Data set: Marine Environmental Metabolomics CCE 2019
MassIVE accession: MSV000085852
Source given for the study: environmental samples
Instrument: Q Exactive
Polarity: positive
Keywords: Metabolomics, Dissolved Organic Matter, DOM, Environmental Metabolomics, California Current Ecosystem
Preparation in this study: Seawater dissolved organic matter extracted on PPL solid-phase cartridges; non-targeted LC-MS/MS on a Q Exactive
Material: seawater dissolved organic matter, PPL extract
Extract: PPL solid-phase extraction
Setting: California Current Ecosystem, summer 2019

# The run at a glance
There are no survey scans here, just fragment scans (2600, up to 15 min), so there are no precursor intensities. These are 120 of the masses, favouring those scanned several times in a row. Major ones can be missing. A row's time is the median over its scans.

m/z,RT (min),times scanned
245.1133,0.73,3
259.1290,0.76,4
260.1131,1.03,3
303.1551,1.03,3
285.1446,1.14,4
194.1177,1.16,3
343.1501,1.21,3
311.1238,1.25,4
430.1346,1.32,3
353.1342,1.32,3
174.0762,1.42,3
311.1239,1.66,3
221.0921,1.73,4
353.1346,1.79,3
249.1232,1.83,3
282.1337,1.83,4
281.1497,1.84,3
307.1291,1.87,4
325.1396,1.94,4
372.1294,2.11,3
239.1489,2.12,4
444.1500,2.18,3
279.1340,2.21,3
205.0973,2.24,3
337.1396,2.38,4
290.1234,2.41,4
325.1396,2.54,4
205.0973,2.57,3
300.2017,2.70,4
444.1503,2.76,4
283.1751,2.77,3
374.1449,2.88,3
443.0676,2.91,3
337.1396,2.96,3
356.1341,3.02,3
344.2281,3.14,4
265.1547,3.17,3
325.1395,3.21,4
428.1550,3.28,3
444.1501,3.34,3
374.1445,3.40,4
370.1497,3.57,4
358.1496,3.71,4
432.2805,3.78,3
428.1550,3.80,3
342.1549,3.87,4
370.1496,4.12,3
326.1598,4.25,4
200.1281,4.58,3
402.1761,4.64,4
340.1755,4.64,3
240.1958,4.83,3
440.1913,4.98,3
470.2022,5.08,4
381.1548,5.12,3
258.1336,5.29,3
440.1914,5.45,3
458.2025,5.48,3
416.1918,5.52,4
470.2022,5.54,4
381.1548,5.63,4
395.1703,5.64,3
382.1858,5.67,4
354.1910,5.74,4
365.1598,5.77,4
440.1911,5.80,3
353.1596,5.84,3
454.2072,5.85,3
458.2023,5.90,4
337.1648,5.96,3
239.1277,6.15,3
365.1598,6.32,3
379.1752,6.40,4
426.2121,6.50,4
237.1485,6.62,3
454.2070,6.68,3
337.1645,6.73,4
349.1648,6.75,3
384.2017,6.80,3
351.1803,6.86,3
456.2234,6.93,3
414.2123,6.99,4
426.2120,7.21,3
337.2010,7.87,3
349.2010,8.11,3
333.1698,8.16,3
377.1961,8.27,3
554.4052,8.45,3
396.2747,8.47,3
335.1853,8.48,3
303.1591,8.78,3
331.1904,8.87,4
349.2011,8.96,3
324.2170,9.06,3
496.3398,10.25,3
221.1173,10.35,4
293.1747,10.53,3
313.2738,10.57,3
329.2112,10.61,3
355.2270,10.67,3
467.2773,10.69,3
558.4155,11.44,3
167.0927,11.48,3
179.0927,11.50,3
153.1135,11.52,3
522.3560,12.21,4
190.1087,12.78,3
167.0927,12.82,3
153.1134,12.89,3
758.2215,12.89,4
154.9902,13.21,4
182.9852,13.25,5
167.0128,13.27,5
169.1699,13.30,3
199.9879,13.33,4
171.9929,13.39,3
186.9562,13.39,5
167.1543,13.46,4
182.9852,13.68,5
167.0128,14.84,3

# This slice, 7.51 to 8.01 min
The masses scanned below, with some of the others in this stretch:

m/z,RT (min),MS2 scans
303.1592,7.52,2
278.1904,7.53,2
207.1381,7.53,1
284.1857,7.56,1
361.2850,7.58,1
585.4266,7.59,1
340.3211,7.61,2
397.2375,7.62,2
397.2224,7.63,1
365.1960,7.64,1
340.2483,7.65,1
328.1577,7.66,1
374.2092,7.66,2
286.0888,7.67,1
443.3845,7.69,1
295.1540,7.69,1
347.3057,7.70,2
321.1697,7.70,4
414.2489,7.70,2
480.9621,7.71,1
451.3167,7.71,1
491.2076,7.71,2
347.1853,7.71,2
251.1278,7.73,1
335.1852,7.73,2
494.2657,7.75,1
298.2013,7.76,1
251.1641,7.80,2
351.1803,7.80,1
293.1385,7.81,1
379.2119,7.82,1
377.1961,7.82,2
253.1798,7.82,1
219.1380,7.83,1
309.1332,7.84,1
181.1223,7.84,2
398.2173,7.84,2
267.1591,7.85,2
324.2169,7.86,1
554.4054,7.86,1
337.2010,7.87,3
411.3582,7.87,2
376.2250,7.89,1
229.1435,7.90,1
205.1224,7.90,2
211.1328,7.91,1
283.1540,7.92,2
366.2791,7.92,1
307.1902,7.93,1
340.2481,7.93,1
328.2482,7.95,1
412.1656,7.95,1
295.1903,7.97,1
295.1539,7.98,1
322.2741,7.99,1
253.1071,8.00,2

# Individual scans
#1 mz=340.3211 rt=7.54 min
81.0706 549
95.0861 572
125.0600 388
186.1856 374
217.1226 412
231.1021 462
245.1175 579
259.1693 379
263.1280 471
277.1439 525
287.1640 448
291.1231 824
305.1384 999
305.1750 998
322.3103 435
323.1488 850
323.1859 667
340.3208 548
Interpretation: Ion formula probably C21H42NO2+. A better scan would help confirm this. Much of the strong signal is not assigned to this ion.

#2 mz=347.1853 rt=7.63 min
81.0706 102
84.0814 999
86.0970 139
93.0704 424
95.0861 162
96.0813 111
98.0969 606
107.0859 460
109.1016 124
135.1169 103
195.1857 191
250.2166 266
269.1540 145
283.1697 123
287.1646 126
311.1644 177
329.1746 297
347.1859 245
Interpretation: Mass differences fit H2O to 329.1746, 2 H2O to 311.1644, C2H4O2 to 287.1646, CH2O2 + H2O to 283.1697. By mass alone: 135.1169 C10H15+, 109.1016 C8H13+, 107.0859 C8H11+, 98.0969 C6H12N+, 96.0813 C6H10N+, 95.0861 C7H11+, 93.0704 C7H9+, 86.0970 C5H12N+, 84.0814 C5H10N+.

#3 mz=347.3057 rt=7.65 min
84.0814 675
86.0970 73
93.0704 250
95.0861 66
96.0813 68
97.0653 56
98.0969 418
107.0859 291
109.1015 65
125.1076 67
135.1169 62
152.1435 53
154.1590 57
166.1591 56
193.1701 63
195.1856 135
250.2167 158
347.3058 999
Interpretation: Candidate ion formulas, none certain: C22H39N2O+, score 0.74. Top candidate: [M+H]+ of C22H38N2O. Assuming C22H39N2O+: peaks explained: 250.2167 C16H28NO+, 195.1856 C12H23N2+, 193.1701 C12H21N2+, 166.1591 C11H20N+, 154.1590 C10H20N+, 152.1435 C10H18N+, 135.1169 C10H15+, 125.1076 C7H13N2+, 109.1015 C8H13+, 107.0859 C8H11+, 98.0969 C6H12N+, 97.0653 C6H9O+, 96.0813 C6H10N+, 95.0861 C7H11+, 93.0704 C7H9+, 86.0970 C5H12N+, 84.0814 C5H10N+.

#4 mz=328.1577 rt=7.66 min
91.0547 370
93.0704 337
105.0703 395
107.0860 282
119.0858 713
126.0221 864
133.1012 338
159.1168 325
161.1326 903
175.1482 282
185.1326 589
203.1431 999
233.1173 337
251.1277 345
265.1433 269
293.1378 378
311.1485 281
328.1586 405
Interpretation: The ion is C16H26NO4S+.
Assigned peaks: 91.0547 = C7H7+; 93.0704 = C7H9+; 105.0703 = C8H9+; 107.0860 = C8H11+; 119.0858 = C9H11+; 126.0221 = C2H8NO3S+; 159.1168 = C12H15+; 161.1326 = C12H17+; 175.1482 = C13H19+; 185.1326 = C14H17+; 203.1431 = C14H19O+; 233.1173 = C14H17O3+; 251.1277 = C14H19O4+ (loss of C2H7NS); 265.1433 = C15H21O4+ (loss of CH5NS); 328.1586 = precursor

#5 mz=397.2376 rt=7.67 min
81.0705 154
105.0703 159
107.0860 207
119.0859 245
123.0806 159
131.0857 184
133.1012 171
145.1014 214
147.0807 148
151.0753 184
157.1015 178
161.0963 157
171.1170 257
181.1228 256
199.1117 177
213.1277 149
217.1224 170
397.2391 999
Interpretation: Ion C25H33O4+, likely [M+H]+ of C25H32O4; structure open. Likely class: Prenol lipids.
Assigned peaks: 81.0705 = C6H9+; 105.0703 = C8H9+; 107.0860 = C8H11+; 119.0859 = C9H11+; 123.0806 = C8H11O+; 131.0857 = C10H11+; 147.0807 = C10H11O+; 151.0753 = C9H11O2+; 157.1015 = C12H13+; 161.0963 = C11H13O+; 171.1170 = C13H15+; 181.1228 = C11H17O2+; 199.1117 = C14H15O+; 213.1277 = C15H17O+; 217.1224 = C14H17O2+; 397.2391 = precursor

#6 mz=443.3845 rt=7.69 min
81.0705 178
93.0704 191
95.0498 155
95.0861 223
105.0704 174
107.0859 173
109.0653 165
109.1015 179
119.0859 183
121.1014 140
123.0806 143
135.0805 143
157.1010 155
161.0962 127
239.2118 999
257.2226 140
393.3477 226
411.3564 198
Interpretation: Candidate ion formulas, none certain: C25H51N2O4+, score 0.69. Top candidate: [M+H]+ of C25H50N2O4. Assuming C25H51N2O4+: fragments: 393.3477 C24H45N2O2+, 257.2226 C14H29N2O2+, 239.2118 C14H27N2O+, 161.0962 C11H13O+, 157.1010 C12H13+, 135.0805 C9H11O+, 123.0806 C8H11O+, 119.0859 C9H11+, 109.1015 C8H13+, 109.0653 C7H9O+, 107.0859 C8H11+, 105.0704 C8H9+, 95.0861 C7H11+, 95.0498 C6H7O+, 93.0704 C7H9+, 81.0705 C6H9+.

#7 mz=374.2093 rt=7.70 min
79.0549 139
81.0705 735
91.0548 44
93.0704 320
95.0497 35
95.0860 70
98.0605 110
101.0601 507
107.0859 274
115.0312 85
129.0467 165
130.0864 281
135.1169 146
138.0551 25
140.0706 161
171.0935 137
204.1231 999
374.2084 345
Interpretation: By mass alone: 140.0706 C7H10NO2+, 135.1169 C10H15+, 130.0864 C6H12NO2+, 107.0859 C8H11+, 101.0601 C5H9O2+, 98.0605 C5H8NO+, 95.0860 C7H11+, 93.0704 C7H9+, 81.0705 C6H9+, 79.0549 C6H7+. Candidate ion formulas, none certain: C18H33NO5P+, score 0.09.

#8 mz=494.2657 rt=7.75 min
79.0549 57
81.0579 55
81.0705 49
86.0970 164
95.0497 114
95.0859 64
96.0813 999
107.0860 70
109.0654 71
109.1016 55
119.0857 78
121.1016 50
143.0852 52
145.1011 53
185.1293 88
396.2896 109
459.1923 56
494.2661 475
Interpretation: Mass differences fit H3PO4 to 396.2896. By mass alone: 119.0857 C9H11+, 109.1016 C8H13+, 109.0654 C7H9O+, 107.0860 C8H11+, 96.0813 C6H10N+, 95.0859 C7H11+, 95.0497 C6H7O+, 86.0970 C5H12N+, 79.0549 C6H7+.

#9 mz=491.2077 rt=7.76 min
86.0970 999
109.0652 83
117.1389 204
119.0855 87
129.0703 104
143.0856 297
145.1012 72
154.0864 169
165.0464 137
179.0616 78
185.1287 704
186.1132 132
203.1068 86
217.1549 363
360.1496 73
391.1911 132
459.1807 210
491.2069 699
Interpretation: Ion formula probably C23H37Cl2N2O5+. A better scan would help confirm this.
Assigned peaks: 86.0970 = C5H12N+; 109.0652 = C7H9O+; 117.1389 = C6H17N2+; 119.0855 = C9H11+; 129.0703 = C10H9+; 143.0856 = C11H11+; 154.0864 = C8H12NO2+; 165.0464 = C10H10Cl+; 179.0616 = C12H7N2+; 185.1287 = C9H17N2O2+; 186.1132 = C9H16NO3+; 203.1068 = C13H15O2+; 217.1549 = C10H21N2O3+; 360.1496 = C18H28Cl2NO2+; 391.1911 = C19H33Cl2N2O2+; 491.2069 = precursor

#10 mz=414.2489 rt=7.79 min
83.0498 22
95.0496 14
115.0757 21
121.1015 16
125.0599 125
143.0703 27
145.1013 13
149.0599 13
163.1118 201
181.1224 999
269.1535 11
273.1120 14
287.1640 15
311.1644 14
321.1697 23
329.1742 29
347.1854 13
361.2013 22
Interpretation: Ion C21H36NO7+, likely [M+NH4]+ of C21H32O7; structure open.
Assigned peaks: 125.0599 = C7H9O2+; 163.1118 = C11H15O+; 181.1224 = C11H17O2+

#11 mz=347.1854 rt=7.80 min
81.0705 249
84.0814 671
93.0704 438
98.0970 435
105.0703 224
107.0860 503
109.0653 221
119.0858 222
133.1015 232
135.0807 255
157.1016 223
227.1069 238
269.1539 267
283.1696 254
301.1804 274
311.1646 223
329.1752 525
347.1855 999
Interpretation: Mass differences fit H2O to 329.1752, 2 H2O to 311.1646, CH2O2 to 301.1804, CH2O2 + H2O to 283.1696. By mass alone: 157.1016 C12H13+, 135.0807 C9H11O+, 119.0858 C9H11+, 109.0653 C7H9O+, 107.0860 C8H11+, 105.0703 C8H9+, 98.0970 C6H12N+, 93.0704 C7H9+, 84.0814 C5H10N+, 81.0705 C6H9+.

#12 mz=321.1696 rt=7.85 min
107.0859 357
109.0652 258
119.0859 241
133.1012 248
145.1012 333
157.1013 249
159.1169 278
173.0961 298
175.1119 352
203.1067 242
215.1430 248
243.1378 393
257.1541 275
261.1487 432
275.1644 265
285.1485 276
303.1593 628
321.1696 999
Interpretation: Ion C18H25O5+, likely [M+H]+ of C18H24O5; structure open.
Assigned peaks: 107.0859 = C8H11+; 109.0652 = C7H9O+; 119.0859 = C9H11+; 157.1013 = C12H13+; 159.1169 = C12H15+; 173.0961 = C12H13O+; 175.1119 = C12H15O+; 203.1067 = C13H15O2+; 215.1430 = C15H19O+; 243.1378 = C16H19O2+ (loss of C2H6O3); 257.1541 = C17H21O2+ (loss of CH2O2 + H2O); 261.1487 = C16H21O3+ (loss of C2H4O2); 275.1644 = C17H23O3+ (loss of CH2O2); 285.1485 = C18H21O3+ (loss of 2 H2O); 303.1593 = C18H23O4+ (loss of H2O); 321.1696 = precursor

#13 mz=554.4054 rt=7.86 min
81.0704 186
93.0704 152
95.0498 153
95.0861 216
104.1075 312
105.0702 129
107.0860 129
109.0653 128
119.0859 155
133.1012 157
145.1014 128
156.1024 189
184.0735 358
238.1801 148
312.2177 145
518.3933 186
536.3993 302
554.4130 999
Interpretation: By mass alone: 156.1024 C8H14NO2+, 119.0859 C9H11+, 109.0653 C7H9O+, 107.0860 C8H11+, 105.0702 C8H9+, 104.1075 C5H14NO+, 95.0861 C7H11+, 95.0498 C6H7O+, 93.0704 C7H9+, 81.0704 C6H9+.

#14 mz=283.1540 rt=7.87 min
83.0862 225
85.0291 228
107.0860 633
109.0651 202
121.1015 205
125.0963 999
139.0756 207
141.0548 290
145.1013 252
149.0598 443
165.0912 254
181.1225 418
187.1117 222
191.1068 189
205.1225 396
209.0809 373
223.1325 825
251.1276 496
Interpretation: Ion C15H23O5+, likely [M+H]+ of C15H22O5; structure open.
Assigned peaks: 83.0862 = C6H11+; 85.0291 = C4H5O2+; 107.0860 = C8H11+; 109.0651 = C7H9O+; 125.0963 = C8H13O+; 139.0756 = C8H11O2+; 141.0548 = C7H9O3+; 149.0598 = C9H9O2+; 165.0912 = C10H13O2+; 181.1225 = C11H17O2+; 187.1117 = C13H15O+; 191.1068 = C12H15O2+ (loss of C3H8O3); 205.1225 = C13H17O2+ (loss of C2H6O3); 209.0809 = C11H13O4+ (loss of C4H10O); 223.1325 = C13H19O3+ (loss of C2H4O2); 251.1276 = C14H19O4+ (loss of CH4O)

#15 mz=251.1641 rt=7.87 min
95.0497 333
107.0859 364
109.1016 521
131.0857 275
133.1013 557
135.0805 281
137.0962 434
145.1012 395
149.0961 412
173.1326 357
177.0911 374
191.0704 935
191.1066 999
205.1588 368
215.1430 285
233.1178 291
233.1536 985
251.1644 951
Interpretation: Ion C15H23O3+, likely [M+H]+ of C15H22O3; structure open.
Assigned peaks: 95.0497 = C6H7O+; 107.0859 = C8H11+; 109.1016 = C8H13+; 131.0857 = C10H11+; 135.0805 = C9H11O+; 137.0962 = C9H13O+; 149.0961 = C10H13O+; 173.1326 = C13H17+ (loss of C2H6O3); 177.0911 = C11H13O2+ (loss of C4H10O); 191.1066 = C12H15O2+ (loss of C3H8O); 205.1588 = C14H21O+ (loss of CH2O2); 215.1430 = C15H19O+ (loss of 2 H2O); 233.1536 = C15H21O2+ (loss of H2O); 251.1644 = precursor

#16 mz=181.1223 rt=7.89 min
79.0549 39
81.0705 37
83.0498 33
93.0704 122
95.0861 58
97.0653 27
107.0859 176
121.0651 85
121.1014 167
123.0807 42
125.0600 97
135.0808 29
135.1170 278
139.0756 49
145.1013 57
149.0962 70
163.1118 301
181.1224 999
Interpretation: Neutral formula C11H16O2 ([M+H]+); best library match Dihydroactinidiolide, SMILES C1CC(C)(C)C2=CC(=O)OC2(C)C1. A positional isomer or stereoisomer could give the same spectrum. Compound class: Benzofurans.
Assigned peaks: 79.0549 = C6H7+; 81.0705 = C6H9+; 93.0704 = C7H9+ (loss of C4H8O2); 95.0861 = C7H11+ (loss of C4H6O2); 97.0653 = C6H9O+ (loss of C5H8O); 107.0859 = C8H11+ (loss of C3H6O2); 121.0651 = C8H9O+ (loss of C3H8O); 123.0807 = C8H11O+ (loss of C3H6O); 125.0600 = C7H9O2+ (loss of C4H8); 135.1170 = C10H15+ (loss of CH2O2); 139.0756 = C8H11O2+ (loss of C3H6); 163.1118 = C11H15O+ (loss of H2O); 181.1224 = precursor

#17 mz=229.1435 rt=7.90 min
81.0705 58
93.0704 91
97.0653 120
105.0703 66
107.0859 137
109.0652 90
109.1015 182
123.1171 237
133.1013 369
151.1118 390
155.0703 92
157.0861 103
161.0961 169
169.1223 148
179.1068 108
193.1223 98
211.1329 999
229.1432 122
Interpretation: Ion C12H21O4+, likely [M+H]+ of C12H20O4; structure open.
Assigned peaks: 81.0705 = C6H9+; 93.0704 = C7H9+; 97.0653 = C6H9O+; 105.0703 = C8H9+; 107.0859 = C8H11+; 109.0652 = C7H9O+; 109.1015 = C8H13+; 123.1171 = C9H15+; 151.1118 = C10H15O+ (loss of C2H6O3); 155.0703 = C8H11O3+ (loss of C4H10O); 157.0861 = C8H13O3+ (loss of C4H8O); 161.0961 = C11H13O+; 169.1223 = C10H17O2+ (loss of C2H4O2); 179.1068 = C11H15O2+; 193.1223 = C12H17O2+ (loss of 2 H2O); 211.1329 = C12H19O3+ (loss of H2O); 229.1432 = precursor

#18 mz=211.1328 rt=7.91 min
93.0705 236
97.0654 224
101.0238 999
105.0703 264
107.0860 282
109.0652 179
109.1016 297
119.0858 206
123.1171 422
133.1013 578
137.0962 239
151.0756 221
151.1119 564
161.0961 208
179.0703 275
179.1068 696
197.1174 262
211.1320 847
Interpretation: Elutes with scan 17, and together they fit one molecule, C12H20O4, as [M+H]+ there and [M+H-H2O]+ here. The ion is then C12H19O3+.
Assigned peaks: 93.0705 = C7H9+; 97.0654 = C6H9O+; 101.0238 = C4H5O3+; 105.0703 = C8H9+; 107.0860 = C8H11+; 109.0652 = C7H9O+; 109.1016 = C8H13+; 119.0858 = C9H11+ (loss of C3H8O3); 123.1171 = C9H15+ (loss of C3H4O3); 137.0962 = C9H13O+ (loss of C3H6O2); 151.0756 = C9H11O2+ (loss of C3H8O); 151.1119 = C10H15O+ (loss of C2H4O2); 161.0961 = C11H13O+; 179.1068 = C11H15O2+ (loss of CH4O); 197.1174 = C11H17O3+ (loss of CH2); 211.1320 = precursor

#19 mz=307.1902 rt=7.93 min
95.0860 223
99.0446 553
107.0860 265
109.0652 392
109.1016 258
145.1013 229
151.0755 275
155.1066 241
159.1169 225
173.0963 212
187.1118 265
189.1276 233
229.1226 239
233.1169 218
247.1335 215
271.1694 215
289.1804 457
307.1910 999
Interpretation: The ion is C18H27O4+.
Assigned peaks: 95.0860 = C7H11+; 99.0446 = C5H7O2+; 107.0860 = C8H11+; 109.0652 = C7H9O+; 109.1016 = C8H13+; 151.0755 = C9H11O2+; 155.1066 = C9H15O2+; 159.1169 = C12H15+; 173.0963 = C12H13O+; 187.1118 = C13H15O+; 189.1276 = C13H17O+; 229.1226 = C15H17O2+; 233.1169 = C14H17O3+ (loss of C4H10O); 247.1335 = C15H19O3+ (loss of C3H8O); 271.1694 = C18H23O2+ (loss of 2 H2O); 289.1804 = C18H25O3+ (loss of H2O); 307.1910 = precursor

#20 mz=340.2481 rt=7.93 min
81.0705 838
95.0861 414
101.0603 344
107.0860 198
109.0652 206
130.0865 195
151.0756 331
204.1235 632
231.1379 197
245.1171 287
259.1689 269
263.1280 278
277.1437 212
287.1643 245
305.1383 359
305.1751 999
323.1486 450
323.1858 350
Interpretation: Ion formula probably C19H34NO4+.
Assigned peaks: 81.0705 = C6H9+; 95.0861 = C7H11+; 101.0603 = C5H9O2+; 107.0860 = C8H11+; 109.0652 = C7H9O+; 130.0865 = C6H12NO2+; 151.0756 = C9H11O2+; 204.1235 = C9H18NO4+; 259.1689 = C17H23O2+

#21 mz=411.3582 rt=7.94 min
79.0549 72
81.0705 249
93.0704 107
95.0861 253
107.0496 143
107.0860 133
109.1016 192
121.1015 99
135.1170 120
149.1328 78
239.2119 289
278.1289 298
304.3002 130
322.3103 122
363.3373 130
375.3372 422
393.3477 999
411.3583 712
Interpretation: The ion is C24H47N2O3+.
Assigned peaks: 79.0549 = C6H7+; 81.0705 = C6H9+; 93.0704 = C7H9+; 95.0861 = C7H11+; 107.0496 = C7H7O+; 107.0860 = C8H11+; 109.1016 = C8H13+; 135.1170 = C10H15+; 149.1328 = C11H17+; 239.2119 = C14H27N2O+; 304.3002 = C21H38N+; 322.3103 = C21H40NO+ (loss of C3H7NO2); 363.3373 = C23H43N2O+ (loss of CH4O2); 375.3372 = C24H43N2O+ (loss of 2 H2O); 393.3477 = C24H45N2O2+ (loss of H2O); 411.3583 = precursor

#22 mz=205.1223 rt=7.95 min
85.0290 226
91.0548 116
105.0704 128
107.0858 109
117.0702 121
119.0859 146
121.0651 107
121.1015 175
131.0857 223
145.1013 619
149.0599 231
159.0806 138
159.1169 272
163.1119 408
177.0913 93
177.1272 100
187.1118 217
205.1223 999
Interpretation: The ion is C13H17O2+.
Assigned peaks: 85.0290 = C4H5O2+; 91.0548 = C7H7+; 105.0704 = C8H9+; 107.0858 = C8H11+ (loss of C5H6O2); 117.0702 = C9H9+ (loss of C4H8O2); 119.0859 = C9H11+ (loss of C4H6O2); 121.0651 = C8H9O+ (loss of C5H8O); 131.0857 = C10H11+ (loss of C3H6O2); 149.0599 = C9H9O2+ (loss of C4H8); 159.0806 = C11H11O+ (loss of C2H6O); 159.1169 = C12H15+ (loss of CH2O2); 163.1119 = C11H15O+ (loss of C2H2O); 177.0913 = C11H13O2+ (loss of C2H4); 177.1272 = C12H17O+ (loss of CO); 187.1118 = C13H15O+ (loss of H2O); 205.1223 = precursor

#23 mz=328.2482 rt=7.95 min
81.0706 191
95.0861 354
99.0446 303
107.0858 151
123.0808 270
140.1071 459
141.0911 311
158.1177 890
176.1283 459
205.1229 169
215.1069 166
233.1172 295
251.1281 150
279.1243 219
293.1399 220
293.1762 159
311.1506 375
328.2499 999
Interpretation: The ion is C18H34NO4+.
Assigned peaks: 81.0706 = C6H9+; 95.0861 = C7H11+; 99.0446 = C5H7O2+; 107.0858 = C8H11+; 123.0808 = C8H11O+; 140.1071 = C8H14NO+; 141.0911 = C8H13O2+; 158.1177 = C8H16NO2+; 176.1283 = C8H18NO3+; 328.2499 = precursor

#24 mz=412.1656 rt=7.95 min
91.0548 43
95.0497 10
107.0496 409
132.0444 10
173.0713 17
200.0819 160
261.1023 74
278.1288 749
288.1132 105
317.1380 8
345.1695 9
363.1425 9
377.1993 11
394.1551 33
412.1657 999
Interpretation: Coelenteramide, C25H21N3O3, [M+H]+, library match (level 2). SMILES OC(Cc1ccc(O)cc1)=Nc1ncc(-c2ccc(O)cc2)nc1Cc1ccccc1. Class: Benzenoids > Benzene and substituted derivatives.
Assigned peaks: 91.0548 = C7H7+ benzyl/tropylium; 107.0496 = C7H7O+ hydroxybenzyl; 200.0819 = C11H10N3O+; 261.1023 = C17H13N2O+ (piece *c1ncc(-c2ccc(O)cc2)nc1Cc1ccccc1); 278.1288 = C17H16N3O+; 288.1132 = C18H14N3O+; 394.1551 = C25H20N3O2+ (loss of H2O); 412.1657 = precursor

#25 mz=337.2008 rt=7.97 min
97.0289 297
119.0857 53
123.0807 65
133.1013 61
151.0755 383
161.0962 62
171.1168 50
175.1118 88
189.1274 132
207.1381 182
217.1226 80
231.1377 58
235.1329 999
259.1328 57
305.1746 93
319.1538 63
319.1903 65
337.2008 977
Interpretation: Ion C19H29O5+, likely [M+H]+ of C19H28O5; structure open.
Assigned peaks: 97.0289 = C5H5O2+; 119.0857 = C9H11+; 123.0807 = C8H11O+; 151.0755 = C9H11O2+; 161.0962 = C11H13O+; 171.1168 = C13H15+; 175.1118 = C12H15O+; 189.1274 = C13H17O+; 207.1381 = C13H19O2+; 217.1226 = C14H17O2+; 231.1377 = C15H19O2+; 235.1329 = C14H19O3+; 259.1328 = C16H19O3+; 305.1746 = C18H25O4+ (loss of CH4O); 319.1903 = C19H27O4+ (loss of H2O); 337.2008 = precursor

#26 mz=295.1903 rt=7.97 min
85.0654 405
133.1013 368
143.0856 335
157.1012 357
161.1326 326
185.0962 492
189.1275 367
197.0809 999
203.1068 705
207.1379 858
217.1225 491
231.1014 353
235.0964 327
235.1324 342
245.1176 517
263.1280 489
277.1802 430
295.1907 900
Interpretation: The ion is C17H27O4+.
Assigned peaks: 85.0654 = C5H9O+; 143.0856 = C11H11+; 157.1012 = C12H13+; 161.1326 = C12H17+; 189.1275 = C13H17O+; 197.0809 = C10H13O4+ (loss of C7H14); 207.1379 = C13H19O2+ (loss of C4H8O2); 217.1225 = C14H17O2+; 277.1802 = C17H25O3+ (loss of H2O); 295.1907 = precursor

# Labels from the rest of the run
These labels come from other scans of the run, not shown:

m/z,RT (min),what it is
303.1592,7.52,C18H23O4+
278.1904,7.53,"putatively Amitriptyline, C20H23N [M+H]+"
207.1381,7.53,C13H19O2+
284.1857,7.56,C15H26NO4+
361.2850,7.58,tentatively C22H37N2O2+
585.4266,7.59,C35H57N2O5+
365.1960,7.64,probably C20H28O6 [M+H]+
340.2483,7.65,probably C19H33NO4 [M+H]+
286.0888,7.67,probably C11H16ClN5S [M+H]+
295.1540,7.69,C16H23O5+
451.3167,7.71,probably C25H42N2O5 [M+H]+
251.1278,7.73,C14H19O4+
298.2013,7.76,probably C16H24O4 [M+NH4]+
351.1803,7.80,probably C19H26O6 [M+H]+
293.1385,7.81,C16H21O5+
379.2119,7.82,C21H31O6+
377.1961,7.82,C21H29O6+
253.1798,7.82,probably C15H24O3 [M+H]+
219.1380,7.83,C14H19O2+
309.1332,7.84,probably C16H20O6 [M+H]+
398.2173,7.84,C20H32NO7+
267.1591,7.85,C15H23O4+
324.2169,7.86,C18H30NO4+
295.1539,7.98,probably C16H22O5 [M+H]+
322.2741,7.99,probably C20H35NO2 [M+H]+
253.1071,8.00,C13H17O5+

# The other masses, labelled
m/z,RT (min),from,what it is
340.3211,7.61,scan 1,tentatively C21H42NO2+ (the spectrum may be mixed)
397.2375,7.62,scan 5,probably C25H32O4 [M+H]+
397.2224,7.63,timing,probably [M+H]+ of the molecule that gives 414.2489 (C21H32O7)
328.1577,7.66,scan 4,C16H26NO4S+
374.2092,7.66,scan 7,unknown
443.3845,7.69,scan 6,unknown
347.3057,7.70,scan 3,unknown
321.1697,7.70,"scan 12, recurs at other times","probably C18H24O5 [M+H]+ (perhaps background, or a peak's tail)"
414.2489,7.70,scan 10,probably C21H32O7 [M+NH4]+
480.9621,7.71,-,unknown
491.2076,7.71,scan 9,tentatively C23H37Cl2N2O5+
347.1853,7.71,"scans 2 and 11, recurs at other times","unknown (perhaps background, or a peak's tail)"
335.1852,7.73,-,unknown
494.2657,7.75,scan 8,unknown
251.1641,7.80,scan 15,probably C15H22O3 [M+H]+
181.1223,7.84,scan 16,"putatively Dihydroactinidiolide, C11H16O2 [M+H]+"
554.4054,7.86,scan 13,unknown
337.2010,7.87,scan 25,probably C19H28O5 [M+H]+
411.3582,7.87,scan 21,C24H47N2O3+
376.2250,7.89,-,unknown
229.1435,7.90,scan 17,probably C12H20O4 [M+H]+
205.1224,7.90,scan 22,C13H17O2+
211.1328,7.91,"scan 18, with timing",probably [M+H-H2O]+ of the molecule that gives 229.1435 (C12H20O4)
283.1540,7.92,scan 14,probably C15H22O5 [M+H]+
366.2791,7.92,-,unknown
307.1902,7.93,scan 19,C18H27O4+
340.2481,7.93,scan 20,tentatively C19H34NO4+
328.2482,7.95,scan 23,C18H34NO4+
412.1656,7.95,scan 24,"putatively Coelenteramide, C25H21N3O3 [M+H]+"
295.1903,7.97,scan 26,C17H27O4+

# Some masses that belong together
- At 7.70 min, 2 masses probably come from one molecule, C21H32O7: 414.2489 [M+NH4]+ and 397.2224 [M+H]+.
- At 7.90 min, 2 masses probably come from one molecule, C12H20O4: 229.1435 [M+H]+ and 211.1328 [M+H-H2O]+.